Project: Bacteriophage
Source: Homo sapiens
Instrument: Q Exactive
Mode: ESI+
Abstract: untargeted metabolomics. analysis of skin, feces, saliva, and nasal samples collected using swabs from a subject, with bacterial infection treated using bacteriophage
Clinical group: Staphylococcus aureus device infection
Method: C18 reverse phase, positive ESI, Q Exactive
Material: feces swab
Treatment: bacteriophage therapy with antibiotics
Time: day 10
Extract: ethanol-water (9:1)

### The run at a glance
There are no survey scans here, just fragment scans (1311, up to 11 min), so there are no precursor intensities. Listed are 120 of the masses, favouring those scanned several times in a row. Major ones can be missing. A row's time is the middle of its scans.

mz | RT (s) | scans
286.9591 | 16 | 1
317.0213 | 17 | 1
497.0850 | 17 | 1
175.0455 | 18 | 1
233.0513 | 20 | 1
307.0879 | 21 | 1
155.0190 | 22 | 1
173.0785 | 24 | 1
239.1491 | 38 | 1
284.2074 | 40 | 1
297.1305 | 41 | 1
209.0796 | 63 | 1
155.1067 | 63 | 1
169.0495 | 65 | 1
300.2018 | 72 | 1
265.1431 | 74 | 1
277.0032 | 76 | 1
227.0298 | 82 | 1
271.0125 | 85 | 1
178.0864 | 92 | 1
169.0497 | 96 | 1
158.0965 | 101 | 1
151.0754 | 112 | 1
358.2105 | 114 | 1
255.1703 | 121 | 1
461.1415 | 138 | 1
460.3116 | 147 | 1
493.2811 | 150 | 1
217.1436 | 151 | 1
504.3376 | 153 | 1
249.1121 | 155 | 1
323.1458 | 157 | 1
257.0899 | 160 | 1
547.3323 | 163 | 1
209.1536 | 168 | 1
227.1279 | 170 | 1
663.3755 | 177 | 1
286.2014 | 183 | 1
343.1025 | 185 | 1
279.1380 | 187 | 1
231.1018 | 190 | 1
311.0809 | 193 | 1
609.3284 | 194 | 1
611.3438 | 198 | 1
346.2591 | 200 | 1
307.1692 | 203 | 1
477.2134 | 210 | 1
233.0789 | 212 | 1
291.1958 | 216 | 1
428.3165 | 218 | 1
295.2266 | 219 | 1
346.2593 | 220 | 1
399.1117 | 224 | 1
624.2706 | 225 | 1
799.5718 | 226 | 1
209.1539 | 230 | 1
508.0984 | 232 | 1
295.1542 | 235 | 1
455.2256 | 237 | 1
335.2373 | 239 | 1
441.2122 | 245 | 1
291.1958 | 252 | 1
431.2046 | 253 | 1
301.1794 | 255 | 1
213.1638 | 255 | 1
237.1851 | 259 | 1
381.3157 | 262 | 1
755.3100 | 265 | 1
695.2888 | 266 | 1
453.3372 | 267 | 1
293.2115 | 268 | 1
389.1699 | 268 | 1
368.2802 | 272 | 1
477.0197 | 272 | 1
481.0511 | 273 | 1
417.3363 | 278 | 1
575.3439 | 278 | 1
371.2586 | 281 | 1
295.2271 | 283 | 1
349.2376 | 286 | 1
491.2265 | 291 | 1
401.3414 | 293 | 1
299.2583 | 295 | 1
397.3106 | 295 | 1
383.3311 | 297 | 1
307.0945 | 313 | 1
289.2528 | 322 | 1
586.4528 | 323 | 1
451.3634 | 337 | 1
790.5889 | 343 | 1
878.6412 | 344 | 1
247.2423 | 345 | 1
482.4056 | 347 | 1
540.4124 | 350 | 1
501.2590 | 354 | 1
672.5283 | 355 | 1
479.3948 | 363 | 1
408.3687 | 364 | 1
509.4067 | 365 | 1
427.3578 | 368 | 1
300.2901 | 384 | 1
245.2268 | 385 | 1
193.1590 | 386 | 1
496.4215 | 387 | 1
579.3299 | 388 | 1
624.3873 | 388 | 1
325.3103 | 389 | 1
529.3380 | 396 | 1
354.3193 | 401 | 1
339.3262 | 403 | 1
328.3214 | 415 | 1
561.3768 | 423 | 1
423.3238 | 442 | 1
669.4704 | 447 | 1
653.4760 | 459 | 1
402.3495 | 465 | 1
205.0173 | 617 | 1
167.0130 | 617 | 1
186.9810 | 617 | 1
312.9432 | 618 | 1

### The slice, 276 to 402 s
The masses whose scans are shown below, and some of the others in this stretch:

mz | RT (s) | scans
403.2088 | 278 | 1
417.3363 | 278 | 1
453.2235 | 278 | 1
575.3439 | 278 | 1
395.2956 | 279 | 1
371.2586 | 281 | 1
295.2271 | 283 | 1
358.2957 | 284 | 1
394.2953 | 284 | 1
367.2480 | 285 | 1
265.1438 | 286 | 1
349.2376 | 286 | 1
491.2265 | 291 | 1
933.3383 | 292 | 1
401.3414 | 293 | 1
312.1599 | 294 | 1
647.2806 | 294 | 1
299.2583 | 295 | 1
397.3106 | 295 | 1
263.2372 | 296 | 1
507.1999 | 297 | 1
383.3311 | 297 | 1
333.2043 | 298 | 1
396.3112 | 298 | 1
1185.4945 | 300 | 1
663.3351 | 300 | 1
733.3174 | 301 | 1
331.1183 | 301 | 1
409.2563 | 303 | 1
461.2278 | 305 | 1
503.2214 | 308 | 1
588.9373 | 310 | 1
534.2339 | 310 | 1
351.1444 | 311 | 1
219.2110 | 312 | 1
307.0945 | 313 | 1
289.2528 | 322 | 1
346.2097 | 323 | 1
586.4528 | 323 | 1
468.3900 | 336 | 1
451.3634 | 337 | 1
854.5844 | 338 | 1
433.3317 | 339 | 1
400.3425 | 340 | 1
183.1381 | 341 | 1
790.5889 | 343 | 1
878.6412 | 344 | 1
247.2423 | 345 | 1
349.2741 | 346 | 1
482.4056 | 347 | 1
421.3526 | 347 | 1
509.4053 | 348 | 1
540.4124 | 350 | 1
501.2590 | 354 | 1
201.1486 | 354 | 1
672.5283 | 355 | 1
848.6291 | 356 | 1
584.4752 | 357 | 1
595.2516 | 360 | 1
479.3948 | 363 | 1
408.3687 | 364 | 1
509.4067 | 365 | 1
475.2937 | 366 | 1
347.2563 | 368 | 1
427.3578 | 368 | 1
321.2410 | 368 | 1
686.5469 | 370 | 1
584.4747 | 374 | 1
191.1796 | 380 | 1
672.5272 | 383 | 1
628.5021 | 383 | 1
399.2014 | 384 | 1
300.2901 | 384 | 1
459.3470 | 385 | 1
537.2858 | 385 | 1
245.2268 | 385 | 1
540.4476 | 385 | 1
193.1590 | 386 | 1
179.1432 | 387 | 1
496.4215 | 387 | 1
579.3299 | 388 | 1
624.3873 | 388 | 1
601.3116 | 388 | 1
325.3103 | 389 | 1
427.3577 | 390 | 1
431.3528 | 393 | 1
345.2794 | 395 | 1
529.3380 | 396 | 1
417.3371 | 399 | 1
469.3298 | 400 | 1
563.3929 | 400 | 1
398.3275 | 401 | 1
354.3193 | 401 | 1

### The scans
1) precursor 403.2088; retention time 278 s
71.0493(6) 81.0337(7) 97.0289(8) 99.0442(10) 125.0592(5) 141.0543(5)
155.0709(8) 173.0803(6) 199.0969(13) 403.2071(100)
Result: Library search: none. Formula: undetermined. By mass alone: 155.0709 C8H11O3+, 99.0442 C5H7O2+, 97.0289 C5H5O2+, 81.0337 C5H5O+, 71.0493 C4H7O+.

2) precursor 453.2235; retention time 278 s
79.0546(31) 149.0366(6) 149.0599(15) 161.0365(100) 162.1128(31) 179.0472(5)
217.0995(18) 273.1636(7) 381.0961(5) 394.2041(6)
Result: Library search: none. Formula: undetermined. By mass alone: 162.1128 C7H16NO3+, 79.0546 C6H7+.

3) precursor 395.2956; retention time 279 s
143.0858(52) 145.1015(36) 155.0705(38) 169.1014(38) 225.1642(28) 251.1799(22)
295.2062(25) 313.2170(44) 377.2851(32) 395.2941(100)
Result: The ion is C27H39O2+. (p = 0.99). Likely class: Steroids and steroid derivatives.
Annotated peaks: m/z 395.2941 C27H39O2+ (precursor) | m/z 377.2851 C27H37O+ | m/z 313.2170 C21H29O2+ | m/z 295.2062 C21H27O+ | m/z 251.1799 C19H23+ | m/z 225.1642 C17H21+ | m/z 169.1014 C13H13+ | m/z 145.1015 C11H13+ | m/z 143.0858 C11H11+

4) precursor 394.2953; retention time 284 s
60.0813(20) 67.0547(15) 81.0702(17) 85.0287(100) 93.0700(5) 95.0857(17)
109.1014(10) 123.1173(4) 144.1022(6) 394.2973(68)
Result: The ion is C23H40NO4+. (p = 1.00). Likely class: Fatty Acyls.
Annotated peaks: m/z 394.2973 C23H40NO4+ (precursor) | m/z 144.1022 C7H14NO2+ | m/z 123.1173 C9H15+ | m/z 109.1014 C8H13+ | m/z 95.0857 C7H11+ | m/z 93.0700 C7H9+ | m/z 85.0287 C4H5O2+ | m/z 81.0702 C6H9+ | m/z 67.0547 C5H7+ | m/z 60.0813 C3H10N+

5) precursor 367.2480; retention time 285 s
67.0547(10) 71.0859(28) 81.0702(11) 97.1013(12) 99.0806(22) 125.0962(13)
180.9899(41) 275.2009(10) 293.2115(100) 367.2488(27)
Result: The ion is C21H35O5+. (p = 0.96).
Annotated peaks: m/z 367.2488 C21H35O5+ (precursor) | m/z 293.2115 C18H29O3+ | m/z 275.2009 C18H27O2+ | m/z 125.0962 C8H13O+ | m/z 99.0806 C6H11O+ | m/z 97.1013 C7H13+ | m/z 81.0702 C6H9+ | m/z 71.0859 C5H11+ | m/z 67.0547 C5H7+

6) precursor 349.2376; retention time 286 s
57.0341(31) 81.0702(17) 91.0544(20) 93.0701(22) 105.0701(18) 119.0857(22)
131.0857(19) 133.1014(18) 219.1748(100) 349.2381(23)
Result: The ion is C21H33O4+. (p = 0.98).
Annotated peaks: m/z 349.2381 C21H33O4+ (precursor) | m/z 219.1748 C15H23O+ | m/z 133.1014 C10H13+ | m/z 131.0857 C10H11+ | m/z 119.0857 C9H11+ | m/z 105.0701 C8H9+ | m/z 93.0701 C7H9+ | m/z 91.0544 C7H7+ | m/z 81.0702 C6H9+ | m/z 57.0341 C3H5O+

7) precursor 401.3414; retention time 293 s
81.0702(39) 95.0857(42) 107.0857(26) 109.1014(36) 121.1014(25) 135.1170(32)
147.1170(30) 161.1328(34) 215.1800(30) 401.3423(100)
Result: Level 3: related to the [M+H-H2O]+ ion of 24(S)-hydroxycholesterol, CC(C)C(O)CCC(C)C1CCC2C3CC=C4CC(O)CCC4(C)C3CCC12C, with +O (+15.9949 Da). 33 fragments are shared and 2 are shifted. That gives C27H45O2+. Most simply an extra oxygen (hydroxylated or oxidized form), position undetermined. The formula is firmer than the structure.
Annotated peaks: m/z 401.3423 C27H45O2+ (precursor) | m/z 215.1800 C16H23+ | m/z 161.1328 C12H17+ | m/z 147.1170 C11H15+ | m/z 135.1170 C10H15+ | m/z 121.1014 C9H13+ | m/z 109.1014 C8H13+ | m/z 107.0857 C8H11+ | m/z 95.0857 C7H11+ | m/z 81.0702 C6H9+

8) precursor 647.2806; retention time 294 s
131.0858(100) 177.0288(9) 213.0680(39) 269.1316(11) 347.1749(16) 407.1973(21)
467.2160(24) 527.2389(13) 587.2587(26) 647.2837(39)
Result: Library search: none. Formula: undetermined. Neutral losses: C2H4O2 to 587.2587, C6H12O6 to 467.2160. By mass alone: 131.0858 C10H11+.

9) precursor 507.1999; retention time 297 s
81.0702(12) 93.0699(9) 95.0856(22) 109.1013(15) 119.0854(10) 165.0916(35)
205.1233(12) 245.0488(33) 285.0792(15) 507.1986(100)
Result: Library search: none. Formula: undetermined. By mass alone: 165.0916 C10H13O2+, 119.0854 C9H11+, 109.1013 C8H13+, 95.0856 C7H11+, 93.0699 C7H9+, 81.0702 C6H9+.

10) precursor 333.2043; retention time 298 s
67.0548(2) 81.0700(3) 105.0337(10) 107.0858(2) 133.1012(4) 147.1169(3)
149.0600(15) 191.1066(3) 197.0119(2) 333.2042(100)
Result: The ion is C18H30NaO4+. Another ion of the same compound would help confirm this. (p = 0.91).
Annotated peaks: m/z 333.2042 C18H30NaO4+ (precursor) | m/z 191.1066 C12H15O2+ | m/z 149.0600 C9H9O2+ | m/z 147.1169 C11H15+ | m/z 133.1012 C10H13+ | m/z 107.0858 C8H11+ | m/z 105.0337 C7H5O+ | m/z 81.0700 C6H9+ | m/z 67.0548 C5H7+

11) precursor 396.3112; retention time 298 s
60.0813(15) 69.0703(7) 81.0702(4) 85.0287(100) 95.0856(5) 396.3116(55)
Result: Lipid: CAR 16:2 (C23H41NO4, [M+H]+). Double-bond position and branching are not determined.
Annotated peaks: m/z 396.3116 C23H42NO4+ (precursor) | m/z 95.0856 C7H11+ | m/z 85.0287 C4H5O2+ | m/z 81.0702 C6H9+ | m/z 69.0703 C5H9+ | m/z 60.0813 C3H10N+

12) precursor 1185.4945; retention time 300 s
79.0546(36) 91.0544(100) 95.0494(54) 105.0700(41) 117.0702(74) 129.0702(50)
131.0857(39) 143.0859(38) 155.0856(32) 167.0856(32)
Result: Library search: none. Formula: undetermined. By mass alone: 155.0856 C12H11+, 143.0859 C11H11+, 131.0857 C10H11+, 129.0702 C10H9+, 117.0702 C9H9+, 105.0700 C8H9+, 95.0494 C6H7O+, 91.0544 C7H7+, 79.0546 C6H7+.

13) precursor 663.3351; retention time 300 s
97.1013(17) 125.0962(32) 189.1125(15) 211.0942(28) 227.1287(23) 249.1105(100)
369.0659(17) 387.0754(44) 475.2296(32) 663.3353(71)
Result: Best ion formula, uncertain: C33H52NaO12+. Another ion of the same compound would help confirm this. (p = 0.72).
Annotated peaks: m/z 663.3353 C33H52NaO12+ (precursor) | m/z 475.2296 C24H36NaO8+ | m/z 249.1105 C12H18NaO4+ | m/z 227.1287 C12H19O4+ | m/z 211.0942 C9H16NaO4+ | m/z 189.1125 C9H17O4+ | m/z 125.0962 C8H13O+ | m/z 97.1013 C7H13+

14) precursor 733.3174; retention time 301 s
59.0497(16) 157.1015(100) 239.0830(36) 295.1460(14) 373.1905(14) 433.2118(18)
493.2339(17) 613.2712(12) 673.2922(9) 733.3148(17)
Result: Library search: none. Formula: undetermined. By mass alone: 157.1015 C12H13+, 59.0497 C3H7O+.

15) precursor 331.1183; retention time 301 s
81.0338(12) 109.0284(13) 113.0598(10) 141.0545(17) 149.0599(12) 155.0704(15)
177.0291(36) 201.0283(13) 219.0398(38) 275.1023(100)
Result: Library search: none. Formula: undetermined. By mass alone: 155.0704 C8H11O3+, 141.0545 C7H9O3+, 113.0598 C6H9O2+, 109.0284 C6H5O2+, 81.0338 C5H5O+.

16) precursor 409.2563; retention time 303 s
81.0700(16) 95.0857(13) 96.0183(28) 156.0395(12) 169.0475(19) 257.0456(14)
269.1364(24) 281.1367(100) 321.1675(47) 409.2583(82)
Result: Best ion formula, uncertain: C21H38NaO6+. (p = 0.57).
Annotated peaks: m/z 409.2583 C21H38NaO6+ (precursor) | m/z 321.1675 C16H26NaO5+ | m/z 281.1367 C13H22NaO5+ | m/z 269.1364 C12H22NaO5+ | m/z 169.0475 C6H10NaO4+ | m/z 95.0857 C7H11+ | m/z 81.0700 C6H9+

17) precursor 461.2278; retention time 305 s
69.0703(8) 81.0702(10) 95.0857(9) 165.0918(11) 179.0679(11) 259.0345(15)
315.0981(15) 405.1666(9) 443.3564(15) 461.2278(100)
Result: C20H39NaO8P+; most likely C20H39O8P as [M+Na]+. No structure assigned. Another ion of the same compound would help confirm this. (p = 0.73).
Annotated peaks: m/z 461.2278 C20H39NaO8P+ (precursor) | m/z 405.1666 C16H31NaO8P+ | m/z 315.0981 C12H21NaO6P+ | m/z 259.0345 C8H13NaO6P+ | m/z 179.0679 C8H12NaO3+ | m/z 165.0918 C10H13O2+ | m/z 95.0857 C7H11+ | m/z 81.0702 C6H9+ | m/z 69.0703 C5H9+

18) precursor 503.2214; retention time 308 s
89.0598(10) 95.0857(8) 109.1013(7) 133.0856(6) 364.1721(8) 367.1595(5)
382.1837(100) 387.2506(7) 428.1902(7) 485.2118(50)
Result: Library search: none. Candidate ion formulas, none certain: C26H35N2O6S+ 0.66; C20H36N2NaO11+ 0.11. Assuming C26H35N2O6S+: peaks explained: 485.2118 C26H33N2O5S+, 428.1902 C24H30NO4S+, 382.1837 C23H28NO2S+, 109.1013 C8H13+, 95.0857 C7H11+. Neutral losses: H2O to 485.2118.

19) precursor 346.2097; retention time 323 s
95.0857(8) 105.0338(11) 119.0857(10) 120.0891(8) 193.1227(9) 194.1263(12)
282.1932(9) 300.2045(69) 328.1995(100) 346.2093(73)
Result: The ion is C21H29O4+. What was isolated is the M+1 isotope of that ion.

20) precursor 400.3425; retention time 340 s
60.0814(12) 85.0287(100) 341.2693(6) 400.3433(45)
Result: The ion is C23H46NO4+. (p = 1.00). Likely class: Fatty Acyls.
Annotated peaks: m/z 400.3433 C23H46NO4+ (precursor) | m/z 341.2693 C20H37O4+ | m/z 85.0287 C4H5O2+ | m/z 60.0814 C3H10N+

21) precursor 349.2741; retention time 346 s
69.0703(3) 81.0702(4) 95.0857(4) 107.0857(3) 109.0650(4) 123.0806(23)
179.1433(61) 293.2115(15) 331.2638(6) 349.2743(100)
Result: C22H37O3+; most likely C22H36O3 as [M+H]+. No structure assigned. (p = 0.79).
Annotated peaks: m/z 349.2743 C22H37O3+ (precursor) | m/z 331.2638 C22H35O2+ | m/z 293.2115 C18H29O3+ | m/z 179.1433 C12H19O+ | m/z 123.0806 C8H11O+ | m/z 109.0650 C7H9O+ | m/z 107.0857 C8H11+ | m/z 95.0857 C7H11+ | m/z 81.0702 C6H9+ | m/z 69.0703 C5H9+
Chance of each structure for C22H36O3 [M+H]+: 12,15-Epoxy-13,14-dimethyleicosa-10,12,14-trienoic acid, CCCCCc1oc(C=CCCCCCCCCC(=O)O)c(C)c1C 0.27 | other 0.73

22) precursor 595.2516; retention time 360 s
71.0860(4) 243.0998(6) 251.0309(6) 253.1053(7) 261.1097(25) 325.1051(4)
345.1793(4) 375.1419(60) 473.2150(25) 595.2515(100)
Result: C31H40NaO10+; most likely C31H40O10 as [M+Na]+. No structure assigned. (p = 0.93).
Annotated peaks: m/z 595.2515 C31H40NaO10+ (precursor) | m/z 473.2150 C24H34NaO8+ | m/z 375.1419 C18H24NaO7+ | m/z 325.1051 C17H18NaO5+ | m/z 261.1097 C13H18NaO4+ | m/z 253.1053 C11H18NaO5+ | m/z 251.0309 C13H8NaO4+ | m/z 243.0998 C13H16NaO3+ | m/z 71.0860 C5H11+

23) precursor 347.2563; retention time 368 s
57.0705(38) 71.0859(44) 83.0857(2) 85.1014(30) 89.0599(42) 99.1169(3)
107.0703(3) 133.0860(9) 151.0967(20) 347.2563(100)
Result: The ion is C20H36NaO3+. Another ion of the same compound would help confirm this. (p = 0.93).
Annotated peaks: m/z 347.2563 C20H36NaO3+ (precursor) | m/z 107.0703 C4H11O3+ | m/z 99.1169 C7H15+ | m/z 85.1014 C6H13+ | m/z 83.0857 C6H11+ | m/z 71.0859 C5H11+ | m/z 57.0705 C4H9+

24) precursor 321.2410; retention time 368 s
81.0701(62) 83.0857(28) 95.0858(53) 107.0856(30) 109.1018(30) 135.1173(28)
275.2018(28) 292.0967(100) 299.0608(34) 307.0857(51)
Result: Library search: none. Formula: undetermined. By mass alone: 135.1173 C10H15+, 109.1018 C8H13+, 107.0856 C8H11+, 95.0858 C7H11+, 83.0857 C6H11+, 81.0701 C6H9+.

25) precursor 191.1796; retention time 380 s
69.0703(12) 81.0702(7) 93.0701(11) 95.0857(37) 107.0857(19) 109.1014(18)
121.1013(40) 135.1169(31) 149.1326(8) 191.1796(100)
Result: The ion is C14H23+. (p = 1.00).
Annotated peaks: m/z 191.1796 C14H23+ (precursor) | m/z 149.1326 C11H17+ | m/z 135.1169 C10H15+ | m/z 121.1013 C9H13+ | m/z 109.1014 C8H13+ | m/z 107.0857 C8H11+ | m/z 95.0857 C7H11+ | m/z 93.0701 C7H9+ | m/z 81.0702 C6H9+ | m/z 69.0703 C5H9+

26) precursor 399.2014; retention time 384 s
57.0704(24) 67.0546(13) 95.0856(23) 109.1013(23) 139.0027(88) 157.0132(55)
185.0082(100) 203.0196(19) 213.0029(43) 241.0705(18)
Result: C20H31O8+; most likely C20H30O8 as [M+H]+. No structure assigned. (p = 0.83).
Annotated peaks: m/z 241.0705 C11H13O6+ | m/z 213.0029 C8H5O7+ | m/z 203.0196 C7H7O7+ | m/z 185.0082 C7H5O6+ | m/z 157.0132 C6H5O5+ | m/z 109.1013 C8H13+ | m/z 95.0856 C7H11+ | m/z 67.0546 C5H7+ | m/z 57.0704 C4H9+

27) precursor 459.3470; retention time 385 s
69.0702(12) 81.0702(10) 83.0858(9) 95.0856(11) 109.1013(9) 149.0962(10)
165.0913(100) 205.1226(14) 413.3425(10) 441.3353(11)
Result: The ion is C29H47O4+. (p = 1.00). Likely class: Prenol lipids.
Annotated peaks: m/z 413.3425 C28H45O2+ | m/z 205.1226 C13H17O2+ | m/z 165.0913 C10H13O2+ | m/z 149.0962 C10H13O+ | m/z 109.1013 C8H13+ | m/z 95.0856 C7H11+ | m/z 83.0858 C6H11+ | m/z 81.0702 C6H9+ | m/z 69.0702 C5H9+

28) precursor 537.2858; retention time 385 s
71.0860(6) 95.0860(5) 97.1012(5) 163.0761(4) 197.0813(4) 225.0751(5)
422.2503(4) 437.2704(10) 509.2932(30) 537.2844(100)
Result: Best ion formula, uncertain: C33H37N4O3+. (p = 0.70). Likely class: Tetrapyrroles and derivatives. A better scan would help confirm this.
Annotated peaks: m/z 537.2844 C33H37N4O3+ (precursor) | m/z 509.2932 C32H37N4O2+ | m/z 437.2704 C29H33N4+ | m/z 163.0761 C10H11O2+ | m/z 97.1012 C7H13+ | m/z 95.0860 C7H11+ | m/z 71.0860 C5H11+
Chance of each structure for C33H36N4O3 [M+H]+: C=Cc1c(C)c2[nH]c1=CC1=NC(=Cc3[nH]c4c(c3C)C(=O)OC(=O)C4C3N=C(C=2)C(C)C3CCC)C(CC)=C1C 0.09 | C=Cc1c(C)c2cc3nc(c(C)c4nc(cc5[nH]c(cc1[nH]2)c(C)c5CC)C(C)=C4)C(CCC(=O)OC=O)C3C 0.06 | C=Cc1c2[nH]c(c1C)C=C1NC(=C3CC(=O)OC(=O)c4c3[nH]c(c4C)C=c3[nH]c(c(C)c3CC)=C2)C(CC)C1C 0.03 | other 0.82

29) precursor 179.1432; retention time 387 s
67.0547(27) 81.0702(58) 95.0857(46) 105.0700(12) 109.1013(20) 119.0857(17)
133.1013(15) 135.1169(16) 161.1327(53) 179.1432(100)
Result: The ion is C12H19O+. (p = 1.00).
Annotated peaks: m/z 179.1432 C12H19O+ (precursor) | m/z 161.1327 C12H17+ | m/z 135.1169 C10H15+ | m/z 133.1013 C10H13+ | m/z 119.0857 C9H11+ | m/z 109.1013 C8H13+ | m/z 105.0700 C8H9+ | m/z 95.0857 C7H11+ | m/z 81.0702 C6H9+ | m/z 67.0547 C5H7+

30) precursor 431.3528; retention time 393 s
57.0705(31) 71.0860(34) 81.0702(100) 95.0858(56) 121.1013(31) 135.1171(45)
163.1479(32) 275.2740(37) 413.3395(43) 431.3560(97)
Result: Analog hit: 22R-hydroxycholesterol (LMST01010086) | CC(C)CCC(O)C(C)C1CCC2C3CC=C4CC(O)CCC4(C)C3CCC12C | [M+H-H2O]+ | delta +46.0055 | +CH2O2. (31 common, 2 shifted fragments) Ion formula C28H47O3+. The link is tentative.
Annotated peaks: m/z 431.3560 C28H47O3+ (precursor) | m/z 163.1479 C12H19+ | m/z 135.1171 C10H15+ | m/z 121.1013 C9H13+ | m/z 95.0858 C7H11+ | m/z 81.0702 C6H9+ | m/z 71.0860 C5H11+ | m/z 57.0705 C4H9+

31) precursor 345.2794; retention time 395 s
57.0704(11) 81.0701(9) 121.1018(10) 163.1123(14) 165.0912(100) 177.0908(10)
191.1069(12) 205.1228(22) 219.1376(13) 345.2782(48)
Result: Best ion formula, uncertain: C23H37O2+. (p = 0.59).
Annotated peaks: m/z 345.2782 C23H37O2+ (precursor) | m/z 219.1376 C14H19O2+ | m/z 205.1228 C13H17O2+ | m/z 191.1069 C12H15O2+ | m/z 177.0908 C11H13O2+ | m/z 165.0912 C10H13O2+ | m/z 163.1123 C11H15O+ | m/z 121.1018 C9H13+ | m/z 81.0701 C6H9+ | m/z 57.0704 C4H9+

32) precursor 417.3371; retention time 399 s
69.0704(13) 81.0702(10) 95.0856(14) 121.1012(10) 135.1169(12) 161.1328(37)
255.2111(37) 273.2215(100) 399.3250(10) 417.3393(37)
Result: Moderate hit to Tigogenin, CC1CCC2(OC1)OC1CC3C4CCC5CC(O)CCC5(C)C4CCC3(C)C1C2C; C27H44O3 as [M+H]+. The formula is firmer than the structure. Compound class: Lipids and lipid-like molecules / Prenol lipids.
Annotated peaks: m/z 417.3393 C27H45O3+ (precursor) | m/z 273.2215 C19H29O+ | m/z 255.2111 C19H27+ | m/z 161.1328 C12H17+ | m/z 135.1169 C10H15+ | m/z 121.1012 C9H13+ | m/z 95.0856 C7H11+ | m/z 81.0702 C6H9+ | m/z 69.0704 C5H9+

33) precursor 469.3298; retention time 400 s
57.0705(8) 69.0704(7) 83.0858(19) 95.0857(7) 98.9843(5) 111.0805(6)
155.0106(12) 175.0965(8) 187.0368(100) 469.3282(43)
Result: The ion is C28H46NaO4+. Another ion of the same compound would help confirm this. (p = 0.90).
Annotated peaks: m/z 469.3282 C28H46NaO4+ (precursor) | m/z 187.0368 C9H8NaO3+ | m/z 175.0965 C8H15O4+ | m/z 111.0805 C7H11O+ | m/z 95.0857 C7H11+ | m/z 83.0858 C6H11+ | m/z 69.0704 C5H9+ | m/z 57.0705 C4H9+

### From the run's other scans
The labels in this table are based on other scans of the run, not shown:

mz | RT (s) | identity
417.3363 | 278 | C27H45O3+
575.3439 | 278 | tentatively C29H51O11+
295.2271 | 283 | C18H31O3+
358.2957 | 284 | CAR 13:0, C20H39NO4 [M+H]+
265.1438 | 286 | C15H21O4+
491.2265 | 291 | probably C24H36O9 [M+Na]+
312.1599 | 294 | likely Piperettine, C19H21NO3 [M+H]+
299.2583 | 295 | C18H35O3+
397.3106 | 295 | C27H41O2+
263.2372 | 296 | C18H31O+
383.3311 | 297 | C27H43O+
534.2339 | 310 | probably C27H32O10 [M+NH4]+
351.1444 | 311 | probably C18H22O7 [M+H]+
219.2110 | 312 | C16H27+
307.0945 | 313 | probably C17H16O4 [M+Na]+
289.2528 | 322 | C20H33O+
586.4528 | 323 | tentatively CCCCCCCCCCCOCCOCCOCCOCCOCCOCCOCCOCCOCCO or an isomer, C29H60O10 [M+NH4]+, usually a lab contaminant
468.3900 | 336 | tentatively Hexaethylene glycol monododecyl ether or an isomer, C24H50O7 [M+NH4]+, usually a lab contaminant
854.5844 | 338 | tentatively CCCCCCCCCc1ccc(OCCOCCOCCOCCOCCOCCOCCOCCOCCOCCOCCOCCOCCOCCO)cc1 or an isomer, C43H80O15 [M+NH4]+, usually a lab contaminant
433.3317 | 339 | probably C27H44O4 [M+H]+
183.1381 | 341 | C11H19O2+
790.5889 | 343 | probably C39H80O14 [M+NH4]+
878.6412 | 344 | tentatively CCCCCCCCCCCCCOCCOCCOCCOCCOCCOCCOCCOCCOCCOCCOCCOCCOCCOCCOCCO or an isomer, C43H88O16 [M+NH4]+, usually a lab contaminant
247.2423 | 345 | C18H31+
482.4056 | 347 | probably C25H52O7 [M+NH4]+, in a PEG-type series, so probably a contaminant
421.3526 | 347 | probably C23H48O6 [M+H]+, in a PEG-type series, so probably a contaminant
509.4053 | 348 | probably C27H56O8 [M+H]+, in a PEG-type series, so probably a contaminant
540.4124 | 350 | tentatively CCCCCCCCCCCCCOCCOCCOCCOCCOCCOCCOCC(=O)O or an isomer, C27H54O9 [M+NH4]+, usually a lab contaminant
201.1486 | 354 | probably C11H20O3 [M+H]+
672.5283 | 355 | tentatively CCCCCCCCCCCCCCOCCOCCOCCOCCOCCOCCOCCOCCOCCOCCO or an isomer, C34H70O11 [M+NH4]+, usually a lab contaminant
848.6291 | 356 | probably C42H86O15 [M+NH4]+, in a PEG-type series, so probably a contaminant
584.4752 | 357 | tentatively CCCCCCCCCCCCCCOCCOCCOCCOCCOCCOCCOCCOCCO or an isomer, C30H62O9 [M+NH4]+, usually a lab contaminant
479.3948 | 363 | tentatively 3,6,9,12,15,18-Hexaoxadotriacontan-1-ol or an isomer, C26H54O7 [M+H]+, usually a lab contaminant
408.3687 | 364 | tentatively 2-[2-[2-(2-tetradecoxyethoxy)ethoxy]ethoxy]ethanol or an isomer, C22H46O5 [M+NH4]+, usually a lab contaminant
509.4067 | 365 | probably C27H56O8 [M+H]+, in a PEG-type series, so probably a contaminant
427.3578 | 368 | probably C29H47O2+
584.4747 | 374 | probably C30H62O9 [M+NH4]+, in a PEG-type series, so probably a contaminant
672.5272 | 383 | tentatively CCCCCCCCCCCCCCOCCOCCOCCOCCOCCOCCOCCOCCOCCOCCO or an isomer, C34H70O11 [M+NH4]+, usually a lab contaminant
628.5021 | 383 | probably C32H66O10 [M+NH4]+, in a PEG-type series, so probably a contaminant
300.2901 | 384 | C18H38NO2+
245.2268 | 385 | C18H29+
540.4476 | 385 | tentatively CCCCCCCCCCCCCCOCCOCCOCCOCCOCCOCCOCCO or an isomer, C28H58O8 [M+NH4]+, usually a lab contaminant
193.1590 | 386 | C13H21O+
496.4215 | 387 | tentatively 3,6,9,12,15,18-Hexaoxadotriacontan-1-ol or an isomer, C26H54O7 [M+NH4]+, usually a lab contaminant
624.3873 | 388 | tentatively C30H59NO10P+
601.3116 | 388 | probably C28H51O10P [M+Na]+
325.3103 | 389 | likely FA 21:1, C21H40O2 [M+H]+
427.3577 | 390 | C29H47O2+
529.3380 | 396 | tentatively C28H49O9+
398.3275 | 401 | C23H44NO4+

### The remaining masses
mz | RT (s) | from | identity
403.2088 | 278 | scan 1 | no label
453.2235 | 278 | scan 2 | no label
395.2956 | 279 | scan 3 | C27H39O2+
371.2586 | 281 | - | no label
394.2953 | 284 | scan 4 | C23H40NO4+
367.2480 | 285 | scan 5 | C21H35O5+
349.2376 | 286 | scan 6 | C21H33O4+
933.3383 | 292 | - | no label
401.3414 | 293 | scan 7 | C27H45O2+
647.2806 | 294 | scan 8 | no label
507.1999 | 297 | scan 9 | no label
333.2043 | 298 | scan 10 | probably C18H30NaO4+
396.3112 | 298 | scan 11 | CAR 16:2, C23H41NO4 [M+H]+
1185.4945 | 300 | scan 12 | no label
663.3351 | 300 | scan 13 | tentatively C33H52NaO12+
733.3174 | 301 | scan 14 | no label
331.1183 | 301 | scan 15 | no label
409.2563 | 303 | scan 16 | tentatively C21H38NaO6+
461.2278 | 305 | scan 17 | probably C20H39O8P [M+Na]+
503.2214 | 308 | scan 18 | no label
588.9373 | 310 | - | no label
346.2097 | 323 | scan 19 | perhaps an isotope peak of C21H29O4+
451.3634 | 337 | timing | probably [M+H]+ of the molecule that gives 468.3900 (tentatively Hexaethylene glycol monododecyl ether or an isomer), usually a lab contaminant
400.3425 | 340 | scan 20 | C23H46NO4+
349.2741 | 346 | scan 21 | probably C22H36O3 [M+H]+
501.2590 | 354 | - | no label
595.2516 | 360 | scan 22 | probably C31H40O10 [M+Na]+
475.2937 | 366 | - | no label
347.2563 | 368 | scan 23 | probably C20H36NaO3+
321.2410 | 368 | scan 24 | no label
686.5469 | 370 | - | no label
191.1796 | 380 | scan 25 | C14H23+
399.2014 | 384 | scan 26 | probably C20H30O8 [M+H]+
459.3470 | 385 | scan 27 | C29H47O4+
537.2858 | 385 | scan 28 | tentatively C33H37N4O3+
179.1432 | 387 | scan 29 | C12H19O+
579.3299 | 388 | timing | probably [M+H]+ of the molecule that gives 601.3116 (C28H51O10P)
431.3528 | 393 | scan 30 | C28H47O3+
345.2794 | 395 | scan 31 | tentatively C23H37O2+
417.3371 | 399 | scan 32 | tentatively Tigogenin or an isomer, C27H44O3 [M+H]+
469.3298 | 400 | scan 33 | probably C28H46NaO4+
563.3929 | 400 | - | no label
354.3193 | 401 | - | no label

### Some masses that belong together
- At 336 s, 2 masses probably come from one molecule, tentatively Hexaethylene glycol monododecyl ether or an isomer (C24H50O7), usually a lab contaminant: 468.3900 [M+NH4]+ and 451.3634 [M+H]+.
- At 388 s, 2 masses probably come from one molecule, C28H51O10P: 601.3116 [M+Na]+ and 579.3299 [M+H]+.